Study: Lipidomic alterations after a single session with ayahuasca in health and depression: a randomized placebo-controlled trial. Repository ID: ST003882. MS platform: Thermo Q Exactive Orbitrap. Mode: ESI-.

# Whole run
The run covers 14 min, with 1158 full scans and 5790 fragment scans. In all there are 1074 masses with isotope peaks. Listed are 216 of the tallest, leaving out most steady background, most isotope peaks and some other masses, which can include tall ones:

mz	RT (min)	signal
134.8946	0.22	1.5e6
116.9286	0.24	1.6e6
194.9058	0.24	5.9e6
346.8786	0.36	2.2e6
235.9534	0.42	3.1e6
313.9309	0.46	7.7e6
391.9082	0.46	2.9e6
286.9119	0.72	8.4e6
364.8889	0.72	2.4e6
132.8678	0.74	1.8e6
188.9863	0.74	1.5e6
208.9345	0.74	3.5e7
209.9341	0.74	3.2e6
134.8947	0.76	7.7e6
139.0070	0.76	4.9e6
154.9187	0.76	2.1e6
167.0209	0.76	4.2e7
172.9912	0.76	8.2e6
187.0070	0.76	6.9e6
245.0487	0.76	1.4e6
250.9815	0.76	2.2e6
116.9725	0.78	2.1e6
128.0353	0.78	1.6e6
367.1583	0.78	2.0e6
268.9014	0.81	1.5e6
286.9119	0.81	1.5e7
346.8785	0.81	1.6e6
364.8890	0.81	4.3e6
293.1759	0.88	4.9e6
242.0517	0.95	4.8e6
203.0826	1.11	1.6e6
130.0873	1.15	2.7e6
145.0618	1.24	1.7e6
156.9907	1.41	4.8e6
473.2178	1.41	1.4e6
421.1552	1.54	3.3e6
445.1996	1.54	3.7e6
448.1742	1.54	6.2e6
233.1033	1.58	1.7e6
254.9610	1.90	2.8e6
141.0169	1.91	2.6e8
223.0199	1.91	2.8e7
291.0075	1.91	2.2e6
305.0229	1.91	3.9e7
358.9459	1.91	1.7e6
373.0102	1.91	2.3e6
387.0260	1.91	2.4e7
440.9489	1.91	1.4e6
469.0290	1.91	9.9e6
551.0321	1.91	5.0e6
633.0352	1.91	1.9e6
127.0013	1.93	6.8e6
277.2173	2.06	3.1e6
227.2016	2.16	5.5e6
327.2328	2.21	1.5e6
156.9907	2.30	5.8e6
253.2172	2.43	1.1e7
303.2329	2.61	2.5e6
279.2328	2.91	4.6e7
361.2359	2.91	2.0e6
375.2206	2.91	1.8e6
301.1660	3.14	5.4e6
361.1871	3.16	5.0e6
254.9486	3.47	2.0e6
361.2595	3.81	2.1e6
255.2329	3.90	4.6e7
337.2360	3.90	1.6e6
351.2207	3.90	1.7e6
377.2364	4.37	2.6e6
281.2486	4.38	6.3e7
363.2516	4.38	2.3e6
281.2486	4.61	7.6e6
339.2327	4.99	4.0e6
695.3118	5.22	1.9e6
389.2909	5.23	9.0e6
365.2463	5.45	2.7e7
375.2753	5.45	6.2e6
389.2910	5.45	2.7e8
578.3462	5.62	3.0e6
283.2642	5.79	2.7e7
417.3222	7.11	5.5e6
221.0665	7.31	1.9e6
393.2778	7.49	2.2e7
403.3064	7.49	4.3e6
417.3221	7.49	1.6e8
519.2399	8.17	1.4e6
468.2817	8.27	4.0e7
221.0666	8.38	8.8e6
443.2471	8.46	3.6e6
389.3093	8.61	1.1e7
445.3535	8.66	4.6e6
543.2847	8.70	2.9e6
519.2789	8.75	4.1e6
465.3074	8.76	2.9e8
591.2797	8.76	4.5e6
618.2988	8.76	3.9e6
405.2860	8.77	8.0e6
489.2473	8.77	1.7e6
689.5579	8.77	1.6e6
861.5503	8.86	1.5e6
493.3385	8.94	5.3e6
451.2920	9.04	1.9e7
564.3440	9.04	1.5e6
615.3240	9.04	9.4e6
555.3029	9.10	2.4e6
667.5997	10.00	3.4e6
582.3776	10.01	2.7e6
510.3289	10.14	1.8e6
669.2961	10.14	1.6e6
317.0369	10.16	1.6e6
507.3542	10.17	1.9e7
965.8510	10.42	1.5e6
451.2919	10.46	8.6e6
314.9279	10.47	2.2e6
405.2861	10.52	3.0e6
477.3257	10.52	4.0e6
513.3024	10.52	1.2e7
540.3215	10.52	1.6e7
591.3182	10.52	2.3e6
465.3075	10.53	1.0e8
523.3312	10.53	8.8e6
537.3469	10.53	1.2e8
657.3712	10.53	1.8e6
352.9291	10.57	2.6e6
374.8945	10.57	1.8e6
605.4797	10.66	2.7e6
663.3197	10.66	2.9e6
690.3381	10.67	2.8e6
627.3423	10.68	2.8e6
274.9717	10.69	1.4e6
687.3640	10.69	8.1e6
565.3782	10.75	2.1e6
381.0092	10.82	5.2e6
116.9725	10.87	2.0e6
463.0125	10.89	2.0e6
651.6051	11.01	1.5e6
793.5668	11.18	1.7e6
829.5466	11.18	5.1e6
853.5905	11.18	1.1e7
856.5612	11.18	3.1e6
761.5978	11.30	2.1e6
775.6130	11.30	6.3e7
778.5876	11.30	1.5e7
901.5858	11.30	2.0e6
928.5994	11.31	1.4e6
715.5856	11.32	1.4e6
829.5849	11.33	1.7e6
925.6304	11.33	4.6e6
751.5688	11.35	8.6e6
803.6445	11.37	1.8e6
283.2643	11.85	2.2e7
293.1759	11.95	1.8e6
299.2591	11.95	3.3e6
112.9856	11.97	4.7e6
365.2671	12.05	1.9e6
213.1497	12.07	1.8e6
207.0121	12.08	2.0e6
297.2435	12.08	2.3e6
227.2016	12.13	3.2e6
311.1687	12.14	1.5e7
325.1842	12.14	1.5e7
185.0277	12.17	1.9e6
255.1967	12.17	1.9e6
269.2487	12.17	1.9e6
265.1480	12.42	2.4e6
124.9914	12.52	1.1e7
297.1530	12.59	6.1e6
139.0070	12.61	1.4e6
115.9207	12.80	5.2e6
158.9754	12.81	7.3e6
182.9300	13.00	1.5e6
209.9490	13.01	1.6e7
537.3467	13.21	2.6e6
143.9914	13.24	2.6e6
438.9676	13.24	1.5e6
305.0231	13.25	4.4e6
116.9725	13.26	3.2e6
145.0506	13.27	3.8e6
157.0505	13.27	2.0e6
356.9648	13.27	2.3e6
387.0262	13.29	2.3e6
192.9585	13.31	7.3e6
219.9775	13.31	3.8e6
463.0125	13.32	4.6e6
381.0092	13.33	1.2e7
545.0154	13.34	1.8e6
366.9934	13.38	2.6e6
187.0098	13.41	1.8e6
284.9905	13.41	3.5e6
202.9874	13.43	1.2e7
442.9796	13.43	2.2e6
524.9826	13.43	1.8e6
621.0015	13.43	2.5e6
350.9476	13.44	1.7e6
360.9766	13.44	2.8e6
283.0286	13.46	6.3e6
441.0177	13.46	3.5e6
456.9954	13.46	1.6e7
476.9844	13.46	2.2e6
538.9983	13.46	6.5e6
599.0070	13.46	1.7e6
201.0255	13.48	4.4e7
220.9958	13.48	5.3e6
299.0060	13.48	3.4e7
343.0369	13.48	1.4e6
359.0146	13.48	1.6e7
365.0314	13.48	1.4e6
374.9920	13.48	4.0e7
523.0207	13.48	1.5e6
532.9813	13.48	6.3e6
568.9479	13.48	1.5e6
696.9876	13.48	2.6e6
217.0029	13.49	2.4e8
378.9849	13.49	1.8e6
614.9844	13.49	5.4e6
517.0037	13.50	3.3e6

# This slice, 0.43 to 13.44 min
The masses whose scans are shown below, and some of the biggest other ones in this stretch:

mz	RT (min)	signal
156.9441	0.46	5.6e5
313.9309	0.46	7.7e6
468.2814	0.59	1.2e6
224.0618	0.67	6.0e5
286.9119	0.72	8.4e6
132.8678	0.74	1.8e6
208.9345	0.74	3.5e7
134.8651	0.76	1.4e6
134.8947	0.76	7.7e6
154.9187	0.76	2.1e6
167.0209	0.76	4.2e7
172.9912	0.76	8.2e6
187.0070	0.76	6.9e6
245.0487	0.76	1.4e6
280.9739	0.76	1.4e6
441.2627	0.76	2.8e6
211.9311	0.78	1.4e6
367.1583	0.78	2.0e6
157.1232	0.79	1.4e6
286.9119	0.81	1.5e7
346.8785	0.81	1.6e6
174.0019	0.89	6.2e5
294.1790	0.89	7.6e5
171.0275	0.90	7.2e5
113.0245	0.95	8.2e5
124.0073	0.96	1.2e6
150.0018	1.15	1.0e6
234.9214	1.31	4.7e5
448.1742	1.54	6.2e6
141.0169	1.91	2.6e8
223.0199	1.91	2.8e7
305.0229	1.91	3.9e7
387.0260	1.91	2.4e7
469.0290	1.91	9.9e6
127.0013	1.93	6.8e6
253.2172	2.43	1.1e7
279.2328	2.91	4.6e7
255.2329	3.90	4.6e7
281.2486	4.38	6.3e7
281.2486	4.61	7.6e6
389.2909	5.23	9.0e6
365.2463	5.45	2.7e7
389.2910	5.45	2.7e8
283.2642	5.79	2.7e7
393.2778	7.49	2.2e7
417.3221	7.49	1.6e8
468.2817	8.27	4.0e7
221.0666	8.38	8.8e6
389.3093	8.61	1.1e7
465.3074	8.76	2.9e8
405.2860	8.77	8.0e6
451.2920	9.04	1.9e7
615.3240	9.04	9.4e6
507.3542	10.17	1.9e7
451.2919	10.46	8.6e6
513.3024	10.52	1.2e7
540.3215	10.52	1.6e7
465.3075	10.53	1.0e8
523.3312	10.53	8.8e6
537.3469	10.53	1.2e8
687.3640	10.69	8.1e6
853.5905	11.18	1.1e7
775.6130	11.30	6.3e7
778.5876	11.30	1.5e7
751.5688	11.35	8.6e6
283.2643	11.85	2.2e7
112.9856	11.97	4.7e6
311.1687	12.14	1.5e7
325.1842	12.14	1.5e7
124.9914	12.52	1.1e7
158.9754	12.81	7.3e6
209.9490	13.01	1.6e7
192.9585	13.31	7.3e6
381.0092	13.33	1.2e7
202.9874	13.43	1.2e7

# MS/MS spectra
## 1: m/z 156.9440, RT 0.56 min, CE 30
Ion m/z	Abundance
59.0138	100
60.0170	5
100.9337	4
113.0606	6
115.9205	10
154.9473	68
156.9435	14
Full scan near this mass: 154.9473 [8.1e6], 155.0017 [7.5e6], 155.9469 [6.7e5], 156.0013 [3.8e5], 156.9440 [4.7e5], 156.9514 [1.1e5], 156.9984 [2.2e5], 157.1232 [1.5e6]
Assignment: Formula: undetermined. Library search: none. The spectrum may be mixed.

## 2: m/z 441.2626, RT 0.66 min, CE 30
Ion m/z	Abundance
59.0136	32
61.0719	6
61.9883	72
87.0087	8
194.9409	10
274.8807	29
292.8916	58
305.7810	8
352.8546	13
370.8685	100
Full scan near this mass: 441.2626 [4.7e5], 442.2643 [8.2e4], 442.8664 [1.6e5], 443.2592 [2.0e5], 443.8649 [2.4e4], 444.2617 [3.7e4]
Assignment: Low-mass fragments fit 87.0087 C3H3O3-, 59.0136 C2H3O2-. Formula: undetermined. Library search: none.

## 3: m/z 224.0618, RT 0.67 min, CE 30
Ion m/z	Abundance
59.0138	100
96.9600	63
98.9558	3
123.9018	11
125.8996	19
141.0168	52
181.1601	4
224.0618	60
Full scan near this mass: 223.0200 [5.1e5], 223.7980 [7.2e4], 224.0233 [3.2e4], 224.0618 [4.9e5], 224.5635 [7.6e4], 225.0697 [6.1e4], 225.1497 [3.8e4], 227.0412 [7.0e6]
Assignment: Reads as multiply charged ion. This ion alone may not settle the call. (p = 0.90)

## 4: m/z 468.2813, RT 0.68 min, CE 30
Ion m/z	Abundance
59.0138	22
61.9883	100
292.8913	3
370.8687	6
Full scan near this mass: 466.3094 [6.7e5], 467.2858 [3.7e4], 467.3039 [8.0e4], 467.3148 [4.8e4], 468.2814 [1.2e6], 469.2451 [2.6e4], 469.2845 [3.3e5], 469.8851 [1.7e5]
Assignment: Low-mass fragments fit 59.0138 C2H3O2-. Ranked ion formulas (unconfirmed): C21H42NO10- 0.78. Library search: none.

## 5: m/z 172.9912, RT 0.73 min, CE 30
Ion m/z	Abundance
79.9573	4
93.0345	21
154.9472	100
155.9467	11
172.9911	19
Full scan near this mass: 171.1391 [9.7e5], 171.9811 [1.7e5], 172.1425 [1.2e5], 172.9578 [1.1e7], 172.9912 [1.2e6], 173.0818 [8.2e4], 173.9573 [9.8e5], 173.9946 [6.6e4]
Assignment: The ion is C6H5O4S-. Much of the strong signal is not assigned to this ion. The spectrum may be mixed.

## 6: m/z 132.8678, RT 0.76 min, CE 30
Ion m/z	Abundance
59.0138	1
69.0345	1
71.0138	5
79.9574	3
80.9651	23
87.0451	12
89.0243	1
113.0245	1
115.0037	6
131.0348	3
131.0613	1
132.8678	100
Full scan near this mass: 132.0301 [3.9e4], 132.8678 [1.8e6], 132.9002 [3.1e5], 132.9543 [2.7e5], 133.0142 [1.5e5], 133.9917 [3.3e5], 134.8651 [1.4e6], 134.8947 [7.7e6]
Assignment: Formula: undetermined. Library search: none.

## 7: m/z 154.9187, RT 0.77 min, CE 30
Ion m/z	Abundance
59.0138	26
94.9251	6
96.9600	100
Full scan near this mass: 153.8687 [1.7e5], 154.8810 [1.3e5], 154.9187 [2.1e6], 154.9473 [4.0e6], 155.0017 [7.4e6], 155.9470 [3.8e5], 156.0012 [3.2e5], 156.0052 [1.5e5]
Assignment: Reads as inorganic or metal-containing ion. (p = 0.80) The spectrum may be mixed.

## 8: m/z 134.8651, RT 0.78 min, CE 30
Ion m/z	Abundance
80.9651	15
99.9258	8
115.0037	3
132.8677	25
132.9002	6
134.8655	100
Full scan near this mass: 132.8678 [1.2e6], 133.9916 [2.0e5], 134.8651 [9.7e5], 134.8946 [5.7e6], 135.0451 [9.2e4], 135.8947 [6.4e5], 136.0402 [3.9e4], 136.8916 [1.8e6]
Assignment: Reads as inorganic or metal-containing ion. (p = 0.80) The spectrum may be mixed.

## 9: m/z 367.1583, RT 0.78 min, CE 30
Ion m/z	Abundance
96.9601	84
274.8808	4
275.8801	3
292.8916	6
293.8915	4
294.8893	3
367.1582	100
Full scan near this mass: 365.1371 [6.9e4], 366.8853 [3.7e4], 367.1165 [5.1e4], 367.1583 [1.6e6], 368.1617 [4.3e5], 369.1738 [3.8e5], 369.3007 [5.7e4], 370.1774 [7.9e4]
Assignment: Likely dehydroepiandrosterone sulfate, CC12CCC3C(CC=C4CC(OS(=O)(=O)O)CCC43C)C1CCC2=O (C19H28O5S, [M-H]-). (p = 0.70).
Chance of each structure for C19H28O5S [M-H]-:
dehydroepiandrosterone sulfate, CC12CCC3C(CC=C4CC(OS(=O)(=O)O)CCC43C)C1CCC2=O 70%
CC1CC2C(CC=C3CC(OS(=O)(=O)O)CCC32C)C2CCC(=O)C12 7%
other 23%

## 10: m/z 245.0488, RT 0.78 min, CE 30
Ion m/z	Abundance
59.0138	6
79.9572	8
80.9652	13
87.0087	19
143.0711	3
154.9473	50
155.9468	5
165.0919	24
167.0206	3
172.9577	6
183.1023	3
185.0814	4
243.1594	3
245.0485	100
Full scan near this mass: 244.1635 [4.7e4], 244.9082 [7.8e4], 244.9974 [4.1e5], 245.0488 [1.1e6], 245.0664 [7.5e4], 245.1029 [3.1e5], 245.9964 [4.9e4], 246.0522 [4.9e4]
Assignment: Neutral losses: SO3 to 165.0919. Low-mass fragments fit 87.0087 C3H3O3-, 59.0138 C2H3O2-. Formula: undetermined. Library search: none.

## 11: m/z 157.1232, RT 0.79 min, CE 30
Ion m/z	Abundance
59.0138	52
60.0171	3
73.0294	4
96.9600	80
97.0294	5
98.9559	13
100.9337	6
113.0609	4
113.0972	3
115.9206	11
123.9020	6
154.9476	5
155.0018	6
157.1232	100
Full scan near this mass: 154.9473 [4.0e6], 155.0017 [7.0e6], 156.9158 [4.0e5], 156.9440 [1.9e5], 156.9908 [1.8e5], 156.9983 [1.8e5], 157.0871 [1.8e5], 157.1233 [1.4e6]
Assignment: Best ion formula, uncertain: C9H17O2-.

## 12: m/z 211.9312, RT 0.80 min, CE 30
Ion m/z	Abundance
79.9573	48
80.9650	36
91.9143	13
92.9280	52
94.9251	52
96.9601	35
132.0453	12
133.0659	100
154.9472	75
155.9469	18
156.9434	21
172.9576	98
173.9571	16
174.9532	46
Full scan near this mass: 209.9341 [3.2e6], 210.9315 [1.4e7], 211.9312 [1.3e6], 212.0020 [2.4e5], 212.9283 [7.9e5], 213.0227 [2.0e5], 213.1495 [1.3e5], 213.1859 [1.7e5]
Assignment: Reads as inorganic or metal-containing ion. (p = 0.80)

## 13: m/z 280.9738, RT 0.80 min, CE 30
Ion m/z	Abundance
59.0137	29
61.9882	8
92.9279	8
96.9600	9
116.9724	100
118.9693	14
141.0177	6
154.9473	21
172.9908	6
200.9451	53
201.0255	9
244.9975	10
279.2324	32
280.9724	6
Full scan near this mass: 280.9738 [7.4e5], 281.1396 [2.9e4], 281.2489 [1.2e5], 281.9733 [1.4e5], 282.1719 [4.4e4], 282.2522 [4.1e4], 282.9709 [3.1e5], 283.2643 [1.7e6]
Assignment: Reads as inorganic or metal-containing ion. This scan alone may not settle the call. (p = 0.78)

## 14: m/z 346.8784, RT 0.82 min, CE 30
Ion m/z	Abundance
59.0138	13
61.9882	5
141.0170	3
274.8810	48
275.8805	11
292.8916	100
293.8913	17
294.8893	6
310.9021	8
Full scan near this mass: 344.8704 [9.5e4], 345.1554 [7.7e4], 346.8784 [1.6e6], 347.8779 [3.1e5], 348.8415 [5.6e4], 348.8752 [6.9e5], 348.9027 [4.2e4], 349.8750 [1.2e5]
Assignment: Reads as inorganic or metal-containing ion. (p = 0.80)

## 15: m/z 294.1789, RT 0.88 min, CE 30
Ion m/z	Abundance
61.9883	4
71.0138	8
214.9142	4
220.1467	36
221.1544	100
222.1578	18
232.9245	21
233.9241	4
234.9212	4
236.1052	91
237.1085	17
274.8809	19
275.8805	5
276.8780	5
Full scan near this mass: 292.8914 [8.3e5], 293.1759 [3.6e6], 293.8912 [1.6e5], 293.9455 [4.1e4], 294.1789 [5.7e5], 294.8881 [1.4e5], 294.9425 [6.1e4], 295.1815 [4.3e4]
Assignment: Tentatively CC(C)(C)C1=CC(O)(CCC(=O)O)C=C(C(C)(C)C)C1=O (C17H26O4, [M-H]-). The selected precursor is its M+1 isotope peak. (p = 0.64)

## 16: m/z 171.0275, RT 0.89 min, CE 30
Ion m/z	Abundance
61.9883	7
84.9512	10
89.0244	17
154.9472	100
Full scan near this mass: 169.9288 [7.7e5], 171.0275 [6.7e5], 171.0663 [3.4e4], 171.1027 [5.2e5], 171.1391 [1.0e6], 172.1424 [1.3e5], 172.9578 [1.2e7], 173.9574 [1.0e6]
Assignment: Reads as inorganic or metal-containing ion. (p = 0.80) The spectrum may be mixed.

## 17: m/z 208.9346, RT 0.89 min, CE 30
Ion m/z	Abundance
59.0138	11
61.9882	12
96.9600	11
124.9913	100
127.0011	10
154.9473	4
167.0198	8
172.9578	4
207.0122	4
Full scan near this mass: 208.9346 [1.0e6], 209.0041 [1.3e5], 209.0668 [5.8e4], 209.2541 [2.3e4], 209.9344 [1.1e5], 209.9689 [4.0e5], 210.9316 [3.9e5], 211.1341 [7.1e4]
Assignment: Reads as inorganic or metal-containing ion. This scan alone may not settle the call. (p = 0.78)

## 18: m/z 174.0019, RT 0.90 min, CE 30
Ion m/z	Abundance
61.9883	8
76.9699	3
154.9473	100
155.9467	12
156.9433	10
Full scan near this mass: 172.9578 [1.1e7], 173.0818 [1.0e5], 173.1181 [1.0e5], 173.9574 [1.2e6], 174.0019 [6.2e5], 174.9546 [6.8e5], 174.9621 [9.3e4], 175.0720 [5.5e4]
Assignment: Reads as inorganic or metal-containing ion. (p = 0.80) The spectrum may be mixed.

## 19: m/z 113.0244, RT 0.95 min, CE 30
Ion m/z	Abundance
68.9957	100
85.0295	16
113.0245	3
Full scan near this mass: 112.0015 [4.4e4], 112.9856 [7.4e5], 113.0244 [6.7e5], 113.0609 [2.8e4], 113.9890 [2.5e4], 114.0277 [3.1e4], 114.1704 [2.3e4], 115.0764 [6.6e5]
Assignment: Ion C5H5O3-, likely [M-H]- of C5H6O3; structure open. Much of the strong signal is not assigned to this ion. The spectrum may be mixed.

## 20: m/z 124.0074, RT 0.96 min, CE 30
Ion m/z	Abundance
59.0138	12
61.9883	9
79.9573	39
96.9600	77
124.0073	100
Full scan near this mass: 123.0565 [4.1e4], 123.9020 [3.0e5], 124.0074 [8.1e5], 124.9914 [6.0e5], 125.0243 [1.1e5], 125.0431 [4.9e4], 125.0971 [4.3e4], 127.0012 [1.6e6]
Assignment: The ion is C2H6NO3S-.

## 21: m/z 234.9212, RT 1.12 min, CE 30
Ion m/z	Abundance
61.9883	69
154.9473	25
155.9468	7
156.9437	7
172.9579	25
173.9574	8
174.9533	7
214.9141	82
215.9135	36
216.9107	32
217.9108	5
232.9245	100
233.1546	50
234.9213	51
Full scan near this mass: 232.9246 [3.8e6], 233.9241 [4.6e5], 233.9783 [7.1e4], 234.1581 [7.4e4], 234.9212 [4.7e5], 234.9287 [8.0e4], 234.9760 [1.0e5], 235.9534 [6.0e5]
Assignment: Reads as inorganic or metal-containing ion. (p = 0.80)

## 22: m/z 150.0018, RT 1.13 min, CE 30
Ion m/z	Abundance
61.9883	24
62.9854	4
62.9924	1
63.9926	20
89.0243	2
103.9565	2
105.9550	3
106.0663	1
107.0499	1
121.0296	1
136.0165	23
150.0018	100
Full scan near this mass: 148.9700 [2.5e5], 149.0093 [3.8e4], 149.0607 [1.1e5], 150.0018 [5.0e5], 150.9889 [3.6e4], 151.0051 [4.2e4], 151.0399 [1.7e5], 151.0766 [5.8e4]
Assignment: Formula: undetermined. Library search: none.

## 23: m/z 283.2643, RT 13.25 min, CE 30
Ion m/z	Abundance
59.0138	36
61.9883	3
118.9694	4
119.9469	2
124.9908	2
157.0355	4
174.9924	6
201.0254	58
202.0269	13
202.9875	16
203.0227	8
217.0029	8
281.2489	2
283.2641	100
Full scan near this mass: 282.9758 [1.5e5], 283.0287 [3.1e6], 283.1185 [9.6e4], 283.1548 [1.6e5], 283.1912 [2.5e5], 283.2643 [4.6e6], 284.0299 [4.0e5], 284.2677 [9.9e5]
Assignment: Ion C18H35O2-, likely [M-H]- of C18H36O2; structure open.

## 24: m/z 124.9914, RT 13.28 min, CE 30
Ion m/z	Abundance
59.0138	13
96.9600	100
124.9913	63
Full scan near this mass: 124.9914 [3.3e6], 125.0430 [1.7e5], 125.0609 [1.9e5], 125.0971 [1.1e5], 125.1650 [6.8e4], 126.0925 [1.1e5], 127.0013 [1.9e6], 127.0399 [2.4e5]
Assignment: Neutral losses: C2H4 to 96.9600. Likely Ethyl sulfate, CCOS(=O)(=O)O (C2H6O4S, [M-H]-). (p = 0.88).
Chance of each structure for C2H6O4S [M-H]-:
Ethyl sulfate, CCOS(=O)(=O)O 88%
other 12%

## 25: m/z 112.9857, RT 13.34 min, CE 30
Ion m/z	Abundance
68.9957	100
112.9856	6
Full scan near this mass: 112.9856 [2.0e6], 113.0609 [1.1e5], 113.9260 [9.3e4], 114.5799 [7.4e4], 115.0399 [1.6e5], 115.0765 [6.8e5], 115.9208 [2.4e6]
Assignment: Neutral losses: CO2 to 68.9957. Ion C2F3O2-, likely [M-H]- of C2HF3O2; structure open. (p = 0.92). Class: Carboxylic acids and derivatives. This scan alone may not settle the call.
Chance of each structure for C2HF3O2 [M-H]-:
Trifluoroacetic acid, O=C(O)C(F)(F)F 48%
2,2-difluoro-2-hydroxyacetyl fluoride, O=C(F)C(O)(F)F 9%
difluoromethyl carbonofluoridate, O=C(F)OC(F)F 4%
other 39%

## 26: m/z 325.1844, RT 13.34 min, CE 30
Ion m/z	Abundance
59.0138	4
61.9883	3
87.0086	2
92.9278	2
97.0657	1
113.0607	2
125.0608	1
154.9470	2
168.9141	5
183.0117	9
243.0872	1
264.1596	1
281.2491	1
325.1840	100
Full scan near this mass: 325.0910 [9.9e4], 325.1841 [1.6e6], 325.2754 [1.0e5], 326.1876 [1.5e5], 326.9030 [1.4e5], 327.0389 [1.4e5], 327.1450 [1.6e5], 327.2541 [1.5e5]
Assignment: Best ion formula, uncertain: C18H29O3S-. (p = 0.81) Class: Benzene and substituted derivatives.

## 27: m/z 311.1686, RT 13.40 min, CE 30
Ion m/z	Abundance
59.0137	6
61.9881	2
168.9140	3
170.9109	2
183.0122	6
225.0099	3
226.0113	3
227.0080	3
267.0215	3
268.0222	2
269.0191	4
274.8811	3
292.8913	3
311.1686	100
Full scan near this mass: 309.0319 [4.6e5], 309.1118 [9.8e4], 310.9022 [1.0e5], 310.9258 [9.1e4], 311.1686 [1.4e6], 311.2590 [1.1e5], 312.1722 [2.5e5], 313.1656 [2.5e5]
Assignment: Best ion formula, uncertain: C17H27O3S-.

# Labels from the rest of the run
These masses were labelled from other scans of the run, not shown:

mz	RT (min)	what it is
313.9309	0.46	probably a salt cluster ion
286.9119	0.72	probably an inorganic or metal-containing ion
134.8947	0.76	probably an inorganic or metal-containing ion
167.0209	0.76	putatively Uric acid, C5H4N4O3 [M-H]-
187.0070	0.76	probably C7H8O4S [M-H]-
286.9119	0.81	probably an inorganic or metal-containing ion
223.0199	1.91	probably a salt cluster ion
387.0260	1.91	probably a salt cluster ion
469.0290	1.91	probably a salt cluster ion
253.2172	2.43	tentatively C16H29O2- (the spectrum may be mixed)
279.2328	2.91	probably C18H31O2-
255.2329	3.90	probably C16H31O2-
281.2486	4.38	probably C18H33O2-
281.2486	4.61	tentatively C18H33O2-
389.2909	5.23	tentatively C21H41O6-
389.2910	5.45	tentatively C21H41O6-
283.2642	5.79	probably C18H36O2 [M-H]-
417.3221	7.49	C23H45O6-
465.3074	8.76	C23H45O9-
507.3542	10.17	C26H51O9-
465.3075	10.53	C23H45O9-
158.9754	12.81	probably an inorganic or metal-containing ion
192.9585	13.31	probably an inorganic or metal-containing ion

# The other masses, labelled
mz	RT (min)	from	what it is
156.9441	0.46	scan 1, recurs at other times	unlabelled (perhaps background, or a peak's tail)
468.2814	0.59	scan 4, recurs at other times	unlabelled (perhaps background, or a peak's tail)
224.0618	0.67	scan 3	probably a multiply charged ion
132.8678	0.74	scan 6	unlabelled
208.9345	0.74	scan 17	probably an inorganic or metal-containing ion
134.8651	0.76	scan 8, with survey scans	probably an isotope peak of 132.8678
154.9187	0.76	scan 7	probably an inorganic or metal-containing ion
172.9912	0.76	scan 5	probably C6H5O4S- (the spectrum may be mixed)
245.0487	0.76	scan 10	unlabelled
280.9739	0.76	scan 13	probably an inorganic or metal-containing ion
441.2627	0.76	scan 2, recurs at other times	unlabelled (perhaps background, or a peak's tail)
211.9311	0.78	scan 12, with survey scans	probably an isotope peak of 209.9341
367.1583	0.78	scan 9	likely dehydroepiandrosterone sulfate, C19H28O5S [M-H]-
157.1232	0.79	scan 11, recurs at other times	tentatively C9H17O2- (perhaps background, or a peak's tail)
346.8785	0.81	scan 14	probably an inorganic or metal-containing ion
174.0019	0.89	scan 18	probably an inorganic or metal-containing ion
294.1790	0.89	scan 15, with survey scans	probably an isotope peak of 293.1759
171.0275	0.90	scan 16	probably an inorganic or metal-containing ion
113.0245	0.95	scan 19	probably C5H6O3 [M-H]- (the spectrum may be mixed)
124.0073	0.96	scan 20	probably C2H6NO3S-
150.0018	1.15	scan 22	unlabelled
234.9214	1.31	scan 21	probably an inorganic or metal-containing ion
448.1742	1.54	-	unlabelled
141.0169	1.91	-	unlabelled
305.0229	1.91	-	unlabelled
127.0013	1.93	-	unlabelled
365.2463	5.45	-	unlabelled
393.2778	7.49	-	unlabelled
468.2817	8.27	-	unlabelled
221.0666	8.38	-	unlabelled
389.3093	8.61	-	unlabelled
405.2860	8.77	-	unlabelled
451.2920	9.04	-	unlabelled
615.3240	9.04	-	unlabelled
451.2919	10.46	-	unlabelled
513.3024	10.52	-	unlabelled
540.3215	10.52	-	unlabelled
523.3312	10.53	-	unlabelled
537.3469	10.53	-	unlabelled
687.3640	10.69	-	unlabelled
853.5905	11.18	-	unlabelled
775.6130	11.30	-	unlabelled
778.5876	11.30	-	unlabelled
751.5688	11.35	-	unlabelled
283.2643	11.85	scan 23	probably C18H36O2 [M-H]-
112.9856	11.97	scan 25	probably C2HF3O2 [M-H]-
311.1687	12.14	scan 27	tentatively C17H27O3S-
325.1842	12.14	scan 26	tentatively C18H29O3S-
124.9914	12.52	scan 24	likely Ethyl sulfate, C2H6O4S [M-H]-
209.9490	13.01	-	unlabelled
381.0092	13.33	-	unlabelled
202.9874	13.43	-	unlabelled